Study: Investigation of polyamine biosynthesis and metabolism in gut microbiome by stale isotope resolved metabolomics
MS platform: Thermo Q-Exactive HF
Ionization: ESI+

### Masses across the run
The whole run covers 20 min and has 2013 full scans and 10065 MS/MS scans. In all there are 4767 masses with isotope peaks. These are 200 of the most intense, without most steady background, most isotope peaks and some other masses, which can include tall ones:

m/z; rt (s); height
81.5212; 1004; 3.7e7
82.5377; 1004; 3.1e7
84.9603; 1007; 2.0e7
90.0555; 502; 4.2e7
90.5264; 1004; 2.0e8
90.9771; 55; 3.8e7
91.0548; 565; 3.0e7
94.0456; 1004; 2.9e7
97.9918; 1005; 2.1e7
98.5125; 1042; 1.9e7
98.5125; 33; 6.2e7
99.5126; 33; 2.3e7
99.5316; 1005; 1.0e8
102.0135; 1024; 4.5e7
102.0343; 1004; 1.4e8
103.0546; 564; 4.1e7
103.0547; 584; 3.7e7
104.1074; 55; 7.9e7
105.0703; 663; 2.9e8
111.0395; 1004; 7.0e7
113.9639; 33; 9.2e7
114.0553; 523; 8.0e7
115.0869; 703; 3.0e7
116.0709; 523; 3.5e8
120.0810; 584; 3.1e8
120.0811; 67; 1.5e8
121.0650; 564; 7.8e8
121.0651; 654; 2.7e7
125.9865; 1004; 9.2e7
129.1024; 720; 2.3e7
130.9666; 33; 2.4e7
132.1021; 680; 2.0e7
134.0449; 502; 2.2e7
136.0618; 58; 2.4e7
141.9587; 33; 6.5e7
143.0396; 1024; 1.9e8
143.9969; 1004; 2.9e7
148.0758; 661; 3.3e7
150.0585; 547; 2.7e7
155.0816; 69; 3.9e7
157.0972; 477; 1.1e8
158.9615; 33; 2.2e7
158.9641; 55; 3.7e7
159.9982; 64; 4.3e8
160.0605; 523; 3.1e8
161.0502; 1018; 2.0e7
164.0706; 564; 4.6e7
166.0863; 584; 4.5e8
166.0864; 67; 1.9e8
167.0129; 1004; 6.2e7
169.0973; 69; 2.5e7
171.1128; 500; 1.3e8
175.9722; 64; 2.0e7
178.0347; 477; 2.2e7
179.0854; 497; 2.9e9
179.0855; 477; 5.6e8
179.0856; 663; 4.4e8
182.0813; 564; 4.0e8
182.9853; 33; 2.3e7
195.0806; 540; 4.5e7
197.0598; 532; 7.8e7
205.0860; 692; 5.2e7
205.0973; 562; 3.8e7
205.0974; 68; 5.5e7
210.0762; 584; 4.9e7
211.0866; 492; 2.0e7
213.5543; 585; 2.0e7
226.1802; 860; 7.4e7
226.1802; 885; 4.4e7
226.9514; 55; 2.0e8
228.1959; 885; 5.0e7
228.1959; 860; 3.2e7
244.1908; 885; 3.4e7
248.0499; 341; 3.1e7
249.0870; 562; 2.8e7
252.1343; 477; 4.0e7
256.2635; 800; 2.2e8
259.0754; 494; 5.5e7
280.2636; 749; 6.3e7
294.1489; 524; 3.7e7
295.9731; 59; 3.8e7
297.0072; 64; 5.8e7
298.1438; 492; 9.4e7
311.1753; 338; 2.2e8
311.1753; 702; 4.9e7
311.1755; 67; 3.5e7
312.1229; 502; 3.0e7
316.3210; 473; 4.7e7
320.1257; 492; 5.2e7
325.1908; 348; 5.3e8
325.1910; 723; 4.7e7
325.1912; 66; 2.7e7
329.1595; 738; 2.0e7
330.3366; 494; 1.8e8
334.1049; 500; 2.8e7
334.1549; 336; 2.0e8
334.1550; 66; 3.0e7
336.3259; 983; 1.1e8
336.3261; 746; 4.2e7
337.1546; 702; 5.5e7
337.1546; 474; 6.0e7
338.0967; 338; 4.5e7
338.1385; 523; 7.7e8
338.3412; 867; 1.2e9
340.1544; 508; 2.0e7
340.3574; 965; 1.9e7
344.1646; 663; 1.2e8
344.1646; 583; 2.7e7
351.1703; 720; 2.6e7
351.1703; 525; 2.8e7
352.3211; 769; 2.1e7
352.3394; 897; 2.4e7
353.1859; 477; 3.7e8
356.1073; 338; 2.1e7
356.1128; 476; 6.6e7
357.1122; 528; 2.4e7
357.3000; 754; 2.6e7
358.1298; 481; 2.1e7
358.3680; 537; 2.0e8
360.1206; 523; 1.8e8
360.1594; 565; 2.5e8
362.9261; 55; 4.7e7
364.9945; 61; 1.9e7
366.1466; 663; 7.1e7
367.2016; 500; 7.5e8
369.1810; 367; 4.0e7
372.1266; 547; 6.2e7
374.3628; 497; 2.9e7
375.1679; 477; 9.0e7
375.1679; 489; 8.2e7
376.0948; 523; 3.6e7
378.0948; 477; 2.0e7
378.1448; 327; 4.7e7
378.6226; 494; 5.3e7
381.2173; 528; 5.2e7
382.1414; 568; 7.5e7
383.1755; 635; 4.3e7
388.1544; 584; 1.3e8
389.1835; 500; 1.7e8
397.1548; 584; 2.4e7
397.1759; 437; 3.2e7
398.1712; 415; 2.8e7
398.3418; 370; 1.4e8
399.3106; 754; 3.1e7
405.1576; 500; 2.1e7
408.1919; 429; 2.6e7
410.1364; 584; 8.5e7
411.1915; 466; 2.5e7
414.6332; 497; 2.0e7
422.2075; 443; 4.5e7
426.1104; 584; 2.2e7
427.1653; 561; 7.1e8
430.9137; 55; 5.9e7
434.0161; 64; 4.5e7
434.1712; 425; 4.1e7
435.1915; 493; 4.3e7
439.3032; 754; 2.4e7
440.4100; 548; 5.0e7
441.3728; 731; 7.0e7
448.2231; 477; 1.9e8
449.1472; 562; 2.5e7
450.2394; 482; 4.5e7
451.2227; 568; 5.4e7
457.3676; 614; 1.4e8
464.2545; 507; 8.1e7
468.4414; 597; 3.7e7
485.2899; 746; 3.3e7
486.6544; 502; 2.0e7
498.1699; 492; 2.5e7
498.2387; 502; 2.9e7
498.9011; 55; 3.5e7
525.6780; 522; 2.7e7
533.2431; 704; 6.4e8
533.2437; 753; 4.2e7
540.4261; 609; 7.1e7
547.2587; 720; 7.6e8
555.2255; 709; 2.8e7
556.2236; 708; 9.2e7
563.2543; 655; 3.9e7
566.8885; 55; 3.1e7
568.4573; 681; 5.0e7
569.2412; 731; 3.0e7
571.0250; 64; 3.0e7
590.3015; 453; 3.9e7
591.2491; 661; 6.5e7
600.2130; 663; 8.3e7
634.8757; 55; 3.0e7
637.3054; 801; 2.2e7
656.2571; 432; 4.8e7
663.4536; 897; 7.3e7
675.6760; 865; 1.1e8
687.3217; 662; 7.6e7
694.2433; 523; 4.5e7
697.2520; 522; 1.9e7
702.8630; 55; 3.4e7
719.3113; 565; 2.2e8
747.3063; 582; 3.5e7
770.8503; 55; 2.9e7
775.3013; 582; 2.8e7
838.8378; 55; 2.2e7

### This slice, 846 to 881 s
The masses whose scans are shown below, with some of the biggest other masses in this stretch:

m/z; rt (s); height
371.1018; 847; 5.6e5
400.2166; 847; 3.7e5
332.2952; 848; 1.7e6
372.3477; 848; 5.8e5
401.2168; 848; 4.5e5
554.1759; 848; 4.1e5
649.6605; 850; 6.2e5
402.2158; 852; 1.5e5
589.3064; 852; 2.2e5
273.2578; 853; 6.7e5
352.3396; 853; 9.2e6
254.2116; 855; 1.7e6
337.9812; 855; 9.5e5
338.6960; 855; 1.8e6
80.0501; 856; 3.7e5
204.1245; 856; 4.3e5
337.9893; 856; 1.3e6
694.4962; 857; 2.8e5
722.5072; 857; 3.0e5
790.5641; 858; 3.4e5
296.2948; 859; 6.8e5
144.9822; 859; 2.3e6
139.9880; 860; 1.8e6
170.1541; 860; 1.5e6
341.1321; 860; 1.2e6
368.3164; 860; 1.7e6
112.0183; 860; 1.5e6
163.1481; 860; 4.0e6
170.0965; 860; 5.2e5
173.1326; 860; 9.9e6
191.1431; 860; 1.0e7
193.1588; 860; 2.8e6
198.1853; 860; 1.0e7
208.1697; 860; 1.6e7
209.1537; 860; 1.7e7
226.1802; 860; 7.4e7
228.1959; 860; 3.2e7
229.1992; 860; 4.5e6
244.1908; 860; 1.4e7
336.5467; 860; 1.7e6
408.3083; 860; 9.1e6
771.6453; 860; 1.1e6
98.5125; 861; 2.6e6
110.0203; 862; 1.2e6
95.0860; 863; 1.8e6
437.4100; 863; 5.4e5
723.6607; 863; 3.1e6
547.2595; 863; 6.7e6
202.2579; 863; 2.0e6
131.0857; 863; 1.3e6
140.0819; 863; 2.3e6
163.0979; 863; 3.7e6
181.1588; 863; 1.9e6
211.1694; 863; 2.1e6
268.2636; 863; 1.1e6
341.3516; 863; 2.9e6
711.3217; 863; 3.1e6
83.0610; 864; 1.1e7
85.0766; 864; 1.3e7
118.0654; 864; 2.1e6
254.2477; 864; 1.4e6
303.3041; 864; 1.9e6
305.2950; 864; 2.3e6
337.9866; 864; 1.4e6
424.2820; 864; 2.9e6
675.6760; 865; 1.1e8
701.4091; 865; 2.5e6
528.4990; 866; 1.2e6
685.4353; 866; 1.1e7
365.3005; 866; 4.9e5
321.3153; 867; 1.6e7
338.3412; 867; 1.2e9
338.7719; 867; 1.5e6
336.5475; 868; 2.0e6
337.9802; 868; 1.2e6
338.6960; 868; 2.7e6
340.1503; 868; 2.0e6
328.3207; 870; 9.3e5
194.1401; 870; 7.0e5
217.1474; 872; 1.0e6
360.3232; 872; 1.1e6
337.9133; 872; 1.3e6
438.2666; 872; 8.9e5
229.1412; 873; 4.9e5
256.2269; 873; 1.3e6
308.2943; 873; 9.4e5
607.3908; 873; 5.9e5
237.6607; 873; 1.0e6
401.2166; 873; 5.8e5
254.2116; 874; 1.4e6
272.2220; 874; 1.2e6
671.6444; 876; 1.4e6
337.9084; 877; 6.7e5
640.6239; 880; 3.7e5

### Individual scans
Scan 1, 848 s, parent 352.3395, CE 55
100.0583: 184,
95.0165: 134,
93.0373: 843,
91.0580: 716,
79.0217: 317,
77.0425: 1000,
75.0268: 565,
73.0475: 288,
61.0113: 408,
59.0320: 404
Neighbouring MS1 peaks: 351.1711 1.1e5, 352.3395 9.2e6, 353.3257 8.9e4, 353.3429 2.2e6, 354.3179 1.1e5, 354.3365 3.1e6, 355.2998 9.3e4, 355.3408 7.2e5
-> Formula: undetermined. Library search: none.

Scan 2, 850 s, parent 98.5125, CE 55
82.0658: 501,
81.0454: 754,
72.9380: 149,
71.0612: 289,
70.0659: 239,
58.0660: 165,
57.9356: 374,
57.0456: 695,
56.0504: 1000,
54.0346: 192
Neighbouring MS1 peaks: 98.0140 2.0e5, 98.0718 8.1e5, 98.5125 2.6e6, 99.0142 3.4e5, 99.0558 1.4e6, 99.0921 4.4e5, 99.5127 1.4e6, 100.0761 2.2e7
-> Formula: undetermined. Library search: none. The spectrum may be mixed.

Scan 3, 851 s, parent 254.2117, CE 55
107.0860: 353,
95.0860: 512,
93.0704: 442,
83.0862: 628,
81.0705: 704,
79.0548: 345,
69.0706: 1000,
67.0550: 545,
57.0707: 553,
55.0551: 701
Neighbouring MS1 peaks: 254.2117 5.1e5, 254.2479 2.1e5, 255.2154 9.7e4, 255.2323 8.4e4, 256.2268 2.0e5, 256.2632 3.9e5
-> Ion formula C15H28NO2+; adduct and structure open.
Fragment ions: 55.0551: C4H7+ | 57.0707: C4H9+ | 67.0550: C5H7+ | 69.0706: C5H9+ | 79.0548: C6H7+ | 81.0705: C6H9+ | 83.0862: C6H11+ | 93.0704: C7H9+ | 95.0860: C7H11+ | 107.0860: C8H11+

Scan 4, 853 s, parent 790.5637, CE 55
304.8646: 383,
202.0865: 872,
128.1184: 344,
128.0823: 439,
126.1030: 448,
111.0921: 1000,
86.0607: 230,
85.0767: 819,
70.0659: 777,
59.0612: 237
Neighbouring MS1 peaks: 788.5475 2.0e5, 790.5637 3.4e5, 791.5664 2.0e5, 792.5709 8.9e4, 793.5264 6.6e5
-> By mass alone: 128.1184 C6H14N3+, 128.0823 C5H10N3O+, 126.1030 C6H12N3+, 111.0921 C6H11N2+, 86.0607 C4H8NO+, 85.0767 C4H9N2+, 70.0659 C4H8N+. Possible markers: 70.0659 (proline immonium). Formula: undetermined. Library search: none.

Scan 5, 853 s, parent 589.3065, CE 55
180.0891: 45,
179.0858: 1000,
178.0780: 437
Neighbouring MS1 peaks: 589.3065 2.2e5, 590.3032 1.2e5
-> Best ion formula, uncertain: C38H41N2O4+.
Fragment ions: 178.0780: C14H10+• | 179.0858: C14H11+

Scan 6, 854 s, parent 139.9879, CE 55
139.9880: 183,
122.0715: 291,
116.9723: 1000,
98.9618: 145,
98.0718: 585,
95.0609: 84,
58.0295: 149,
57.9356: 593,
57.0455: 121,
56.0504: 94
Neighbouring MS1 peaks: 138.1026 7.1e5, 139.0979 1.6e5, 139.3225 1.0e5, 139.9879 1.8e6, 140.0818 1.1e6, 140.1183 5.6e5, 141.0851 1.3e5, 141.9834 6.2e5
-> Probably not a sample metabolite as such: nickel adduct ion, NiC4H6N2+.

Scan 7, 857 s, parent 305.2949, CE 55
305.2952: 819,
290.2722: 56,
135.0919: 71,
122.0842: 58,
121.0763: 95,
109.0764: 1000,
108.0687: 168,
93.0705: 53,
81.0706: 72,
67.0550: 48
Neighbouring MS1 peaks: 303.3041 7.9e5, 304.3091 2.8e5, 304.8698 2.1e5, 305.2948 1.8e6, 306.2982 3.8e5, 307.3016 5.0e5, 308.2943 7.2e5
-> Ion formula C20H37N2+; adduct and structure open.
Fragment ions: 67.0550: C5H7+ | 81.0706: C6H9+ | 93.0705: C7H9+ | 108.0687: C6H8N2+• | 109.0764: C6H9N2+ | 121.0763: C7H9N2+ | 135.0919: C8H11N2+ | 305.2952: C20H37N2+ (precursor)
Possible structures (probability): 4-N-tetradecylbenzene-1,4-diamine, CCCCCCCCCCCCCCNc1ccc(N)cc1 as [M+H]+: 0.08 | CCCCCCCCCCCCCCNc1cc[n+](C)cc1 as [M]+ (in silico): 0.04 | something else: 0.88

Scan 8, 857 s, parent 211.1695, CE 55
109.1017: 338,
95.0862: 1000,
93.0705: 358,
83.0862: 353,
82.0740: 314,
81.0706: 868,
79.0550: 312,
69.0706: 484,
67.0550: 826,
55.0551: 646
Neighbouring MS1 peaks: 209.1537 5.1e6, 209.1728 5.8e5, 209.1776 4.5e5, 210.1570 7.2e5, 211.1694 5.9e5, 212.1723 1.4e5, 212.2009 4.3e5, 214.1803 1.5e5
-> Probably FA 13:1;O, C13H24O3, as [M+H-H2O]+.
Fragment ions: 55.0551: C4H7+ | 67.0550: C5H7+ | 69.0706: C5H9+ | 79.0550: C6H7+ | 81.0706: C6H9+ | 83.0862: C6H11+ | 93.0705: C7H9+ | 95.0862: C7H11+ | 109.1017: C8H13+

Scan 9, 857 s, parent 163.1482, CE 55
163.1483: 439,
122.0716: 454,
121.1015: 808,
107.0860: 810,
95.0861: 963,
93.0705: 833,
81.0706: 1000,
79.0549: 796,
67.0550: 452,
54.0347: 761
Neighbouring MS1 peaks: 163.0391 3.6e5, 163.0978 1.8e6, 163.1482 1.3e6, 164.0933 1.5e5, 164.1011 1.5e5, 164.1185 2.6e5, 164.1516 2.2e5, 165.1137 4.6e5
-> Ion formula C12H19+; adduct and structure open. May be an in-source fragment.
Fragment ions: 67.0550: C5H7+ (loss of C7H12) | 79.0549: C6H7+ (loss of C6H12) | 81.0706: C6H9+ (loss of C6H10) | 93.0705: C7H9+ (loss of C5H10) | 95.0861: C7H11+ (loss of C5H8) | 107.0860: C8H11+ (loss of C4H8) | 121.1015: C9H13+ (loss of C3H6) | 163.1483: C12H19+ (precursor)

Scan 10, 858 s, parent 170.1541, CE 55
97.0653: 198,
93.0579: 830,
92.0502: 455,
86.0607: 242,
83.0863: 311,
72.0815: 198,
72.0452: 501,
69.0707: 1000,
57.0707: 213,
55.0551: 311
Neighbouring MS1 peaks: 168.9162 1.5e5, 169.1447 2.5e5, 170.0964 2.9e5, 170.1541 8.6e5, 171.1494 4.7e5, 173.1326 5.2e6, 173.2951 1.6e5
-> Ion C10H20NO+, likely [M+H]+ of C10H19NO; structure open.
Fragment ions: 55.0551: C4H7+ | 57.0707: C4H9+ | 69.0707: C5H9+ | 72.0452: C3H6NO+ (loss of C7H14) | 72.0815: C4H10N+ (loss of C6H10O) | 83.0863: C6H11+ (loss of C4H9NO) | 86.0607: C4H8NO+ (loss of C6H12) | 97.0653: C6H9O+ (loss of C4H11N)

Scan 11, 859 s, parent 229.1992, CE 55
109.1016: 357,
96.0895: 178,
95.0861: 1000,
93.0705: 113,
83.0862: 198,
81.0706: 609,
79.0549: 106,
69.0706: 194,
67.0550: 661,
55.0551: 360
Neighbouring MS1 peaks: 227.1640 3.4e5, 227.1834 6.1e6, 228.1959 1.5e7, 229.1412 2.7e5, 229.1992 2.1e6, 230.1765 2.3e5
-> Ion formula C13H26NO2+; adduct and structure open. What was isolated is the M+1 isotope of that ion.

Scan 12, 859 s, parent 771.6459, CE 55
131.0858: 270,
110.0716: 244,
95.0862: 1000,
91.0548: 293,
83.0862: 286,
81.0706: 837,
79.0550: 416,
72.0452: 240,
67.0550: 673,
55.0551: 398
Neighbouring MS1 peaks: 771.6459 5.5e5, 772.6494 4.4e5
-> By mass alone: 131.0858 C10H11+, 110.0716 C5H8N3+, 95.0862 C7H11+, 91.0548 C7H7+, 83.0862 C6H11+, 81.0706 C6H9+, 79.0550 C6H7+. Possible markers: 110.0716 (histidine immonium), 91.0548 (benzyl or tropylium). Formula: undetermined. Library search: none.

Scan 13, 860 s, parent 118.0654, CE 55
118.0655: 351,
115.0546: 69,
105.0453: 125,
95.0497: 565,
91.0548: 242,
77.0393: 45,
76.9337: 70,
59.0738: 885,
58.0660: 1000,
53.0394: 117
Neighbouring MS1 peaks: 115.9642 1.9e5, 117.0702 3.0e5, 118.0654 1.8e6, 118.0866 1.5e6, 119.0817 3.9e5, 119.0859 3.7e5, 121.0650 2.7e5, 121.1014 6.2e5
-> Ion formula C8H8N+; adduct and structure open.

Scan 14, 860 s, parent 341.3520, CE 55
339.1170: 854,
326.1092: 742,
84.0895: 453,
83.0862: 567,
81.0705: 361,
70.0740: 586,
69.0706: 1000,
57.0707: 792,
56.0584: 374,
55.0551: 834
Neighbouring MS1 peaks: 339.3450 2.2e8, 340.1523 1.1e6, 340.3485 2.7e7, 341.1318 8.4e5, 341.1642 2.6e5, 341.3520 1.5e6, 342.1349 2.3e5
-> By mass alone: 83.0862 C6H11+, 81.0705 C6H9+, 69.0706 C5H9+. Formula: undetermined. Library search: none.

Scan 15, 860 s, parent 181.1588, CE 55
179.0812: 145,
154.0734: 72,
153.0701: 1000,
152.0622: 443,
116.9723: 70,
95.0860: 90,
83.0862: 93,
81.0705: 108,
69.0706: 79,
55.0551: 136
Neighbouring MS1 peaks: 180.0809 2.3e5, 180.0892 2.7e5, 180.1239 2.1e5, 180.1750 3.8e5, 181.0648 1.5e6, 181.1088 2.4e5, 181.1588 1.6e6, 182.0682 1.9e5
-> Best ion formula, uncertain: C12H21O+. Some main peaks are unassigned, so the spectrum may be mixed. The spectrum may be mixed.

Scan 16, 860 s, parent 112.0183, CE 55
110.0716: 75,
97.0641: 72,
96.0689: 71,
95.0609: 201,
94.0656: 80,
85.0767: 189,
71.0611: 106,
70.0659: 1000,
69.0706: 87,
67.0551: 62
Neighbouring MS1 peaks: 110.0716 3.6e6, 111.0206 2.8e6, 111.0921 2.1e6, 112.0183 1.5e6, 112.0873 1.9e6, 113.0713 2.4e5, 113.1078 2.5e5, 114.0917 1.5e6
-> Formula: undetermined. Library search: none. The spectrum may be mixed.

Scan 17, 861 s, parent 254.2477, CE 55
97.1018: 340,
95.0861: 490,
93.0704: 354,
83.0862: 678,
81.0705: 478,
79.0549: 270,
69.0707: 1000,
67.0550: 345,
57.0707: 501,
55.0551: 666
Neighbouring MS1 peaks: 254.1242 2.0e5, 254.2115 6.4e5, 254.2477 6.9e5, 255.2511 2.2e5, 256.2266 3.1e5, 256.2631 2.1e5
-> Tentatively the lipid FA 16:1 amide (C16H31NO, [M+H]+). The spectrum may be mixed.
Fragment ions: 55.0551: C4H7+ | 57.0707: C4H9+ | 67.0550: C5H7+ | 69.0707: C5H9+ | 79.0549: C6H7+ | 81.0705: C6H9+ | 83.0862: C6H11+ | 93.0704: C7H9+ | 95.0861: C7H11+ | 97.1018: C7H13+

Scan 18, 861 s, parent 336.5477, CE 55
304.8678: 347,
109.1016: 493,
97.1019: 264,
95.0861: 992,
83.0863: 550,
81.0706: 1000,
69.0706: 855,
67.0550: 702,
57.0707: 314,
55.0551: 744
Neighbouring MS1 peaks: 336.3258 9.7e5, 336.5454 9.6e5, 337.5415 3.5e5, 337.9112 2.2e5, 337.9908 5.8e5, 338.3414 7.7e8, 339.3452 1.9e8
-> By mass alone: 109.1016 C8H13+, 97.1019 C7H13+, 95.0861 C7H11+, 83.0863 C6H11+, 81.0706 C6H9+, 69.0706 C5H9+, 67.0550 C5H7+. Formula: undetermined. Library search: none. The spectrum may be mixed.

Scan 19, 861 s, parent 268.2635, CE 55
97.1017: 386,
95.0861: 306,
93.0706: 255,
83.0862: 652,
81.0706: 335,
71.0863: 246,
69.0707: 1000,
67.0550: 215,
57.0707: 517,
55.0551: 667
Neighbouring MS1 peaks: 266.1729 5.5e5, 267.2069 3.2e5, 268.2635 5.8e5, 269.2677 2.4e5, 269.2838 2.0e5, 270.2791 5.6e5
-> Ion formula C17H34NO+; adduct and structure open.
Fragment ions: 55.0551: C4H7+ | 57.0707: C4H9+ | 67.0550: C5H7+ | 69.0707: C5H9+ | 71.0863: C5H11+ | 81.0706: C6H9+ | 83.0862: C6H11+ | 93.0706: C7H9+ | 95.0861: C7H11+ | 97.1017: C7H13+

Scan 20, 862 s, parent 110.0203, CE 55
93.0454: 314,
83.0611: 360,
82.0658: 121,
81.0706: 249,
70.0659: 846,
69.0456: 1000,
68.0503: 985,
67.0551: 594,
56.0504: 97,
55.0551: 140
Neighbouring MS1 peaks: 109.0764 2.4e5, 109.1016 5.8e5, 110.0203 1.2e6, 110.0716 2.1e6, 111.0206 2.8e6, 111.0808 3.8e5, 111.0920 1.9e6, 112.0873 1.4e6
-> Formula: undetermined. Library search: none. The spectrum may be mixed.

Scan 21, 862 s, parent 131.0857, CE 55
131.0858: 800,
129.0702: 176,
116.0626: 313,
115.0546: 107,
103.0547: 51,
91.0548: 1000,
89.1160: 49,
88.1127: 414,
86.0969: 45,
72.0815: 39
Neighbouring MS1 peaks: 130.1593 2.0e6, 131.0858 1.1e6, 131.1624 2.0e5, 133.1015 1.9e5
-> Ion formula C10H11+; adduct and structure open.
Fragment ions: 91.0548: C7H7+ (loss of C3H4) | 103.0547: C8H7+ (loss of C2H4) | 115.0546: C9H7+ (loss of CH4) | 116.0626: C9H8+• | 131.0858: C10H11+ (precursor)

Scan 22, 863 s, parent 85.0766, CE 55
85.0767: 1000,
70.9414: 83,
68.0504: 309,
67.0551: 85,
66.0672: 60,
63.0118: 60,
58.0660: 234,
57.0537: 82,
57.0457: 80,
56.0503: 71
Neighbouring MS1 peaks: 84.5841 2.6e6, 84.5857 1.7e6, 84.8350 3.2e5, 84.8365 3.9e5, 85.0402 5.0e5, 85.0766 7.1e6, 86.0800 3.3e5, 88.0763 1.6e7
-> Mass differences fit NH3 to 68.0504, HCN to 58.0660, C2H4 to 57.0457. Formula: undetermined. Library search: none.

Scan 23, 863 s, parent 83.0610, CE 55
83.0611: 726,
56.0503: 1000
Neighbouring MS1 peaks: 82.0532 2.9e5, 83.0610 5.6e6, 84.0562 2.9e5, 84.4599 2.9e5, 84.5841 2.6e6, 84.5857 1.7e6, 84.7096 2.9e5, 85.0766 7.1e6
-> Ion C4H7N2+, likely [M+H]+ of C4H6N2; structure open.
Fragment ions: 56.0503: C3H6N+ (loss of HCN) | 83.0611: C4H7N2+ (precursor)
Possible structures for C4H6N2 [M+H]+ (probability): Fomepizole, Cc1cn[nH]c1: 0.29 | 4-methylimidazole, Cc1cnc[nH]1: 0.08 | 1-Methylimidazole, Cn1ccnc1: 0.08 | 2-Methylimidazole, Cc1ncc[nH]1: 0.04 | something else: 0.51

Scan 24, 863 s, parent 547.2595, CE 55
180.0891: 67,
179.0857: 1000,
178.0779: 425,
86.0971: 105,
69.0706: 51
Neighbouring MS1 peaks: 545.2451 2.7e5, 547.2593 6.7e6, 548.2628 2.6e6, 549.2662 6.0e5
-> Best ion formula, uncertain: C35H35N2O4+.
Fragment ions: 69.0706: C5H9+ | 86.0971: C5H12N+ | 178.0779: C14H10+• | 179.0857: C14H11+

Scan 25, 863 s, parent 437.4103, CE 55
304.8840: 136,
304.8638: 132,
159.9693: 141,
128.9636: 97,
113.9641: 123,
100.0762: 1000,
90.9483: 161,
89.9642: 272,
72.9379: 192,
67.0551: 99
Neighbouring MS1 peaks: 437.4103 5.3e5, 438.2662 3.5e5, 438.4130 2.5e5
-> By mass alone: 100.0762 C5H10NO+. Formula: undetermined. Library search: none.

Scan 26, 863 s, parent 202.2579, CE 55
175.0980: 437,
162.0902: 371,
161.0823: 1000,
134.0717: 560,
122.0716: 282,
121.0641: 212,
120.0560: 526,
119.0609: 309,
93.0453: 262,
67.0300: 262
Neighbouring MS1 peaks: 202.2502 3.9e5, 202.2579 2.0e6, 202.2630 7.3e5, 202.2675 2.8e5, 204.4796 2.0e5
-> Formula: undetermined. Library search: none.

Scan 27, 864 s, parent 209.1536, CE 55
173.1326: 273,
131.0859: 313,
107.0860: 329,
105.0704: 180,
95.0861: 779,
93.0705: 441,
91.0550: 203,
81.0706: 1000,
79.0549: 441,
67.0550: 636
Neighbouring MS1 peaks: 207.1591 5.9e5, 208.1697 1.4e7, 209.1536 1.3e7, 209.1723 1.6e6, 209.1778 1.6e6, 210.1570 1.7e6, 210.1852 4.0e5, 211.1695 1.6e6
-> Ion formula C13H21O2+; adduct and structure open.
Fragment ions: 67.0550: C5H7+ | 79.0549: C6H7+ | 81.0706: C6H9+ | 91.0550: C7H7+ | 93.0705: C7H9+ | 95.0861: C7H11+ | 105.0704: C8H9+ | 107.0860: C8H11+ | 131.0859: C10H11+ | 173.1326: C13H17+ (loss of 2 H2O)

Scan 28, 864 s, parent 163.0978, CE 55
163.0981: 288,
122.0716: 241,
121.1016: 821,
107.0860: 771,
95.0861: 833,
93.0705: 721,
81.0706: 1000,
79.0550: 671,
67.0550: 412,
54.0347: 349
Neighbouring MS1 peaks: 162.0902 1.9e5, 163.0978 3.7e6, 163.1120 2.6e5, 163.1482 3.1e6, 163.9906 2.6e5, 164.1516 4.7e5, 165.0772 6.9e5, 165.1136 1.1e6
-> Ion C8H11N4+, likely [M+H]+ of C8H10N4; structure open.
Fragment ions: 54.0347: C3H4N+ | 67.0550: C5H7+ (loss of C3H4N4) | 79.0550: C6H7+ (loss of C2H4N4) | 81.0706: C6H9+ (loss of C2H2N4) | 122.0716: C6H8N3+ (loss of C2H3N) | 163.0981: C8H11N4+ (precursor)

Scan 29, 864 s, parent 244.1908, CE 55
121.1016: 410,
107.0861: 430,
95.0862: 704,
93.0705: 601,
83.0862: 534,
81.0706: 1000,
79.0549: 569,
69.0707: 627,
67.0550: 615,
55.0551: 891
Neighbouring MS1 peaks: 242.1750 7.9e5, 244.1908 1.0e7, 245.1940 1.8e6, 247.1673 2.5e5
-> Ion formula C13H26NO3+; adduct and structure open.
Fragment ions: 55.0551: C4H7+ | 67.0550: C5H7+ | 69.0707: C5H9+ | 79.0549: C6H7+ | 81.0706: C6H9+ | 83.0862: C6H11+ | 93.0705: C7H9+ | 95.0862: C7H11+ | 107.0861: C8H11+ | 121.1016: C9H13+

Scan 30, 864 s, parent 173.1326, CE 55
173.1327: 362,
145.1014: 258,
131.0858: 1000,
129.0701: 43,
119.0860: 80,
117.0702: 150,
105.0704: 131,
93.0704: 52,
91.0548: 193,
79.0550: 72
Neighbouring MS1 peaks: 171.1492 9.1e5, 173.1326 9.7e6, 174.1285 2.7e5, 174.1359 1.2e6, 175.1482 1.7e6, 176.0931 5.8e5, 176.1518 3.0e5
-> Comes out with scan 27, and together they fit one molecule, C13H20O2, as [M+H]+ there and [M+H-2H2O]+ here. The ion is then C13H17+.
Fragment ions: 79.0550: C6H7+ (loss of C7H10) | 91.0548: C7H7+ (loss of C6H10) | 93.0704: C7H9+ (loss of C6H8) | 105.0704: C8H9+ (loss of C5H8) | 117.0702: C9H9+ (loss of C4H8) | 119.0860: C9H11+ (loss of C4H6) | 129.0701: C10H9+ (loss of C3H8) | 131.0858: C10H11+ (loss of C3H6) | 145.1014: C11H13+ (loss of C2H4) | 173.1327: C13H17+ (precursor)

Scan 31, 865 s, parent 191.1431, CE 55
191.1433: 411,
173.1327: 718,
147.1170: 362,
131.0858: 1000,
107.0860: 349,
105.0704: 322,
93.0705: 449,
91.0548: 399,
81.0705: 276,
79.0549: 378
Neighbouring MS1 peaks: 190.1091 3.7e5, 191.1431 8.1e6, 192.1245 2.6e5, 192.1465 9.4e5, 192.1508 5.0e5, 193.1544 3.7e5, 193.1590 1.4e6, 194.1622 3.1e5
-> Comes out with scan 27, and the two masses fit one molecule, C13H20O2, as [M+H]+ there and [M+H-H2O]+ here. That would make the ion C13H19O+.
Fragment ions: 79.0549: C6H7+ | 81.0705: C6H9+ | 91.0548: C7H7+ | 93.0705: C7H9+ (loss of C6H10O) | 105.0704: C8H9+ (loss of C5H10O) | 107.0860: C8H11+ (loss of C5H8O) | 131.0858: C10H11+ (loss of C3H8O) | 147.1170: C11H15+ (loss of C2H4O) | 173.1327: C13H17+ (loss of H2O) | 191.1433: C13H19O+ (precursor)

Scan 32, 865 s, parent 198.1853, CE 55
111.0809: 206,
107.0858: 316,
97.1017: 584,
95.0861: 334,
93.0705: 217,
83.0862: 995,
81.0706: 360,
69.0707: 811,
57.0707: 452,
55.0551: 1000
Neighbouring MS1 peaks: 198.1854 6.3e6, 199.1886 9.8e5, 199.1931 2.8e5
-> Likely Azacyclotridecan-2-one, O=C1CCCCCCCCCCCN1 (C12H23NO, [M+H]+).
Fragment ions: 55.0551: C4H7+ | 57.0707: C4H9+ | 69.0707: C5H9+ | 81.0706: C6H9+ | 83.0862: C6H11+ | 93.0705: C7H9+ | 95.0861: C7H11+ | 97.1017: C7H13+ | 107.0858: C8H11+ | 111.0809: C7H11O+ (loss of C5H13N)
Possible structures for C12H23NO [M+H]+ (probability): Azacyclotridecan-2-one, O=C1CCCCCCCCCCCN1: 0.76 | something else: 0.24

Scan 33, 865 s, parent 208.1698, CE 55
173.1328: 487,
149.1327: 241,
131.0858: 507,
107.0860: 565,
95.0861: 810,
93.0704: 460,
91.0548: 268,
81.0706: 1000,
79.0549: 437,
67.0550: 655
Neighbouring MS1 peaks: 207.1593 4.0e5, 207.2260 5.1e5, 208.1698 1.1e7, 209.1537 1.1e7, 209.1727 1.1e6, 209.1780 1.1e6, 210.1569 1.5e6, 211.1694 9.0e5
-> Elutes with scan 29, and the two masses fit one molecule, C13H25NO3, as [M+H]+ there and [M+H-2H2O]+ here. So this ion is probably C13H22NO+.
Fragment ions: 67.0550: C5H7+ | 79.0549: C6H7+ | 81.0706: C6H9+ | 91.0548: C7H7+ | 93.0704: C7H9+ | 95.0861: C7H11+ | 107.0860: C8H11+ | 131.0858: C10H11+ | 149.1327: C11H17+ (loss of C2H5NO) | 173.1328: C13H17+ (loss of H2O + NH3)

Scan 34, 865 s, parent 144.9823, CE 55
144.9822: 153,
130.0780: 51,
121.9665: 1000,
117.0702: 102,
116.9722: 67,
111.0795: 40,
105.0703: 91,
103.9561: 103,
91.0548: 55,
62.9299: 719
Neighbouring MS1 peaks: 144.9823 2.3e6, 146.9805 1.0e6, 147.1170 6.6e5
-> Likely inorganic or metal-containing ion. A better scan would help confirm this.

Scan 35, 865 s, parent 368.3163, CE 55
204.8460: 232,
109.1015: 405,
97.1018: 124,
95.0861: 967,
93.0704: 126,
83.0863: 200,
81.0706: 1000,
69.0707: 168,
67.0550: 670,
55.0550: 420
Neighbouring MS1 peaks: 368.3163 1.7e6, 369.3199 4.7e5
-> Ion formula C22H42NO3+; adduct and structure open.
Fragment ions: 55.0550: C4H7+ | 67.0550: C5H7+ | 69.0707: C5H9+ | 81.0706: C6H9+ | 83.0863: C6H11+ | 93.0704: C7H9+ | 95.0861: C7H11+ | 97.1018: C7H13+ | 109.1015: C8H13+

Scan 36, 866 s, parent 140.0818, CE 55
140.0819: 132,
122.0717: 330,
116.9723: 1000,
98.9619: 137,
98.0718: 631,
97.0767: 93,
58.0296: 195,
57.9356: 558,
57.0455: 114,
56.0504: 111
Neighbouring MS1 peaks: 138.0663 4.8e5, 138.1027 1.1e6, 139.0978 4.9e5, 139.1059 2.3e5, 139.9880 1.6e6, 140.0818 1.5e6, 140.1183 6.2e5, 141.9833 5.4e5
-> Ion C6H10N3O+, likely [M+H]+ of C6H9N3O; structure open. The spectrum may be mixed.

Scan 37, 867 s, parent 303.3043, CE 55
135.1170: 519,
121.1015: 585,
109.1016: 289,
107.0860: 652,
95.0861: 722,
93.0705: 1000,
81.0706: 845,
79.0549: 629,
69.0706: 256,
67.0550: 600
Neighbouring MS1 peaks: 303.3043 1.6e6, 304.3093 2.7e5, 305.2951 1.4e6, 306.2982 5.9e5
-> Ion formula C22H39+; adduct and structure open.
Fragment ions: 67.0550: C5H7+ | 69.0706: C5H9+ | 79.0549: C6H7+ | 81.0706: C6H9+ | 93.0705: C7H9+ | 95.0861: C7H11+ | 107.0860: C8H11+ | 109.1016: C8H13+ | 121.1015: C9H13+ | 135.1170: C10H15+
Possible structures for C22H40O [M+H-H2O]+ (probability): 2-ethyl-3-[(2Z,5Z)-octadeca-2,5-dienyl]oxirane, CCCCCCCCCCCCC=CCC=CCC1OC1CC: 0.05 | CCC=CCC=CCC=CC(O)CCCCCCCCCCC (in silico): 0.03 | 2-dodecyl-3-[(2Z,5Z)-octa-2,5-dienyl]oxirane, CCC=CCC=CCC1OC1CCCCCCCCCCCC: 0.03 | something else: 0.89

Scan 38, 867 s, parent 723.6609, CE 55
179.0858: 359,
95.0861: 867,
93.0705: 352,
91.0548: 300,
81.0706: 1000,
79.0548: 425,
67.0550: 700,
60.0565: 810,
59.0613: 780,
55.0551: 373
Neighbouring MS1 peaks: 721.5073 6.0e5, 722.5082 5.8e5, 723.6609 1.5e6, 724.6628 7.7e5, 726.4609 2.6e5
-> By mass alone: 95.0861 C7H11+, 93.0705 C7H9+, 91.0548 C7H7+, 81.0706 C6H9+, 79.0548 C6H7+. Possible markers: 91.0548 (benzyl or tropylium). Formula: undetermined. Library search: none.

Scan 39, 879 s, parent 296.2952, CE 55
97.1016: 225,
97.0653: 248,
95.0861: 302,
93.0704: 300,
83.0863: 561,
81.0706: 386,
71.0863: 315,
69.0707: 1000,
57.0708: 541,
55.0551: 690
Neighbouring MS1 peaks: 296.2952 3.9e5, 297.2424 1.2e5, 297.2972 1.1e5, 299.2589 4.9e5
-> Ion formula C19H38NO+; adduct and structure open.
Fragment ions: 55.0551: C4H7+ | 57.0708: C4H9+ | 69.0707: C5H9+ | 71.0863: C5H11+ | 81.0706: C6H9+ | 83.0863: C6H11+ | 93.0704: C7H9+ | 95.0861: C7H11+ | 97.0653: C6H9O+ | 97.1016: C7H13+

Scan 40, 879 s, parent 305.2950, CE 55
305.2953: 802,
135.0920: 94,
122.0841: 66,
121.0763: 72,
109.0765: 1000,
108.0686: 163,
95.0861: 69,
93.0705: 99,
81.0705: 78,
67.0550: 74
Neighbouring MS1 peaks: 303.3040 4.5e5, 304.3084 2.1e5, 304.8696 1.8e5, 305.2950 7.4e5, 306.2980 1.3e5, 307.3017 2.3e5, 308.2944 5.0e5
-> Ion formula C20H37N2+; adduct and structure open.
Fragment ions: 67.0550: C5H7+ | 81.0705: C6H9+ | 93.0705: C7H9+ | 95.0861: C7H11+ | 108.0686: C6H8N2+• | 109.0765: C6H9N2+ | 121.0763: C7H9N2+ | 135.0920: C8H11N2+ | 305.2953: C20H37N2+ (precursor)
Possible structures (probability): 4-N-tetradecylbenzene-1,4-diamine, CCCCCCCCCCCCCCNc1ccc(N)cc1 as [M+H]+: 0.08 | CCCCCCCCCCCCCCNc1cc[n+](C)cc1 as [M]+ (in silico): 0.04 | something else: 0.88

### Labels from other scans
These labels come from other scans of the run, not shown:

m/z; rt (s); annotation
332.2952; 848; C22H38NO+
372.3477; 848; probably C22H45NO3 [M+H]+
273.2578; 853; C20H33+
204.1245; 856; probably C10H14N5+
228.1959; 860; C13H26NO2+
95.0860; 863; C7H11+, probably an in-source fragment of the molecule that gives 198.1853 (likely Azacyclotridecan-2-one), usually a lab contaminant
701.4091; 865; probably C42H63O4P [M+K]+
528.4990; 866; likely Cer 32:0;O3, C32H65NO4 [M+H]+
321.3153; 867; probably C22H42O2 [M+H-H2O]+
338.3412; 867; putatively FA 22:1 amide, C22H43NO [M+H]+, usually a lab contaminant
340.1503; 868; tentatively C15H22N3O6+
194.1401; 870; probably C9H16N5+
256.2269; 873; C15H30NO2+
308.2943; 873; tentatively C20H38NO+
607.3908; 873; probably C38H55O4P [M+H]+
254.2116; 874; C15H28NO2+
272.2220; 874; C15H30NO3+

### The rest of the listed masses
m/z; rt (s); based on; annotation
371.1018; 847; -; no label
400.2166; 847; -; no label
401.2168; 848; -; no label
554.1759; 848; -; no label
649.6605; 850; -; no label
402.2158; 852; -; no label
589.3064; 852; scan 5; tentatively C38H41N2O4+
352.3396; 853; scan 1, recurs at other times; no label (perhaps background, or a peak's tail)
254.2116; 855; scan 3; C15H28NO2+
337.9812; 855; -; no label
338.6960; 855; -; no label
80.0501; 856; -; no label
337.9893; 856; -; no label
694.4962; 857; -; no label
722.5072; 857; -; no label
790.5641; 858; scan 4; no label
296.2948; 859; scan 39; C19H38NO+
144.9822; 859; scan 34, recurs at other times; probably an inorganic or metal-containing ion (perhaps background, or a peak's tail)
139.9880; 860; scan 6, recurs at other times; probably a nickel adduct ion (perhaps background, or a peak's tail)
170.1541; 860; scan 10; probably C10H19NO [M+H]+
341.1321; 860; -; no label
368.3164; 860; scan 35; C22H42NO3+
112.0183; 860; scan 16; no label
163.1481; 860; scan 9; C12H19+
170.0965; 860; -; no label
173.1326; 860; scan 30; C13H17+
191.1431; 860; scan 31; C13H19O+
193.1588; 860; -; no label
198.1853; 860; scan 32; likely Azacyclotridecan-2-one, C12H23NO [M+H]+, usually a lab contaminant
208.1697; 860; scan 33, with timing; probably [M+H-2H2O]+ of the molecule that gives 244.1908 (C13H25NO3)
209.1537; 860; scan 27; C13H21O2+
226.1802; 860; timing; probably [M+H-H2O]+ of the molecule that gives 244.1908 (C13H25NO3)
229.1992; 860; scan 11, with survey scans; probably an isotope peak of 228.1959
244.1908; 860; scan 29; C13H26NO3+, which with 226.1802 and 208.1697 fits [M+H]+ of C13H25NO3
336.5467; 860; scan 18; no label
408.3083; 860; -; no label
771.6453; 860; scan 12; no label
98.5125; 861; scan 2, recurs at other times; no label (perhaps background, or a peak's tail)
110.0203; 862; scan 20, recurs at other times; no label (perhaps background, or a peak's tail)
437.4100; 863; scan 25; no label
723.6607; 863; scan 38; no label
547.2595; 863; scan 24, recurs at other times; tentatively C35H35N2O4+ (perhaps background, or a peak's tail)
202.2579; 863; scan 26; no label
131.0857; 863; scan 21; C10H11+
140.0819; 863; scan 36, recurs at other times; probably C6H9N3O [M+H]+ (the spectrum may be mixed) (perhaps background, or a peak's tail)
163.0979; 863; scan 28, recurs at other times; probably C8H10N4 [M+H]+ (perhaps background, or a peak's tail)
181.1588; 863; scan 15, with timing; probably [M+H-NH3]+ of the molecule that gives 198.1853 (likely Azacyclotridecan-2-one), usually a lab contaminant
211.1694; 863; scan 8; likely FA 13:1;O, C13H24O3 [M+H-H2O]+
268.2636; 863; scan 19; C17H34NO+
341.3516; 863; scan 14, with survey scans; probably an isotope peak of 338.3412
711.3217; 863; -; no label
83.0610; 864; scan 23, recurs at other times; probably C4H6N2 [M+H]+ (perhaps background, or a peak's tail)
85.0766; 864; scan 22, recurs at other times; no label (perhaps background, or a peak's tail)
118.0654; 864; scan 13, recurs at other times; probably C8H8N+ (perhaps background, or a peak's tail)
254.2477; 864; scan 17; tentatively FA 16:1 amide, C16H31NO [M+H]+ (the spectrum may be mixed), usually a lab contaminant
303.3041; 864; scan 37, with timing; probably [M+H-2H2O]+ of the molecule that gives 321.3153 (C22H42O2)
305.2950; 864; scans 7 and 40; C20H37N2+
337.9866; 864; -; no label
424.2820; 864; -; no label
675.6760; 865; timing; probably [2M+H]+ of the molecule that gives 338.3412 (putatively FA 22:1 amide), usually a lab contaminant
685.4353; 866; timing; probably [M+Na]+ of the molecule that gives 701.4091 (C42H63O4P)
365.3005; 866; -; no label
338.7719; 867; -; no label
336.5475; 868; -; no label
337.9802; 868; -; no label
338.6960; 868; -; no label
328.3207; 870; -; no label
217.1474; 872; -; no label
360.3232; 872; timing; probably [M+Na]+ of the molecule that gives 338.3412 (putatively FA 22:1 amide), usually a lab contaminant
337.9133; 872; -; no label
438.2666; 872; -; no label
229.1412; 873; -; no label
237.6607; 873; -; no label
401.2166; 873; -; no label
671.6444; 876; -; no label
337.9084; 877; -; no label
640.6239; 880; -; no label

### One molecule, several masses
- At 860 s, 3 masses probably come from one molecule, likely Azacyclotridecan-2-one (C12H23NO), usually a lab contaminant: 198.1853 [M+H]+, 181.1588 [M+H-NH3]+ and 95.0860 fragment.
- At 860 s, 3 masses probably come from one molecule, C13H25NO3: 244.1908 [M+H]+, 226.1802 [M+H-H2O]+ and 208.1697 [M+H-2H2O]+.
- At 865 s, 2 masses probably come from one molecule, C42H63O4P: 701.4091 [M+K]+ and 685.4353 [M+Na]+.
- At 867 s, 3 masses probably come from one molecule, putatively FA 22:1 amide (C22H43NO), usually a lab contaminant: 338.3412 [M+H]+, 360.3232 [M+Na]+ and 675.6760 [2M+H]+.
- At 867 s, 2 masses probably come from one molecule, C22H42O2: 321.3153 [M+H-H2O]+ and 303.3041 [M+H-2H2O]+.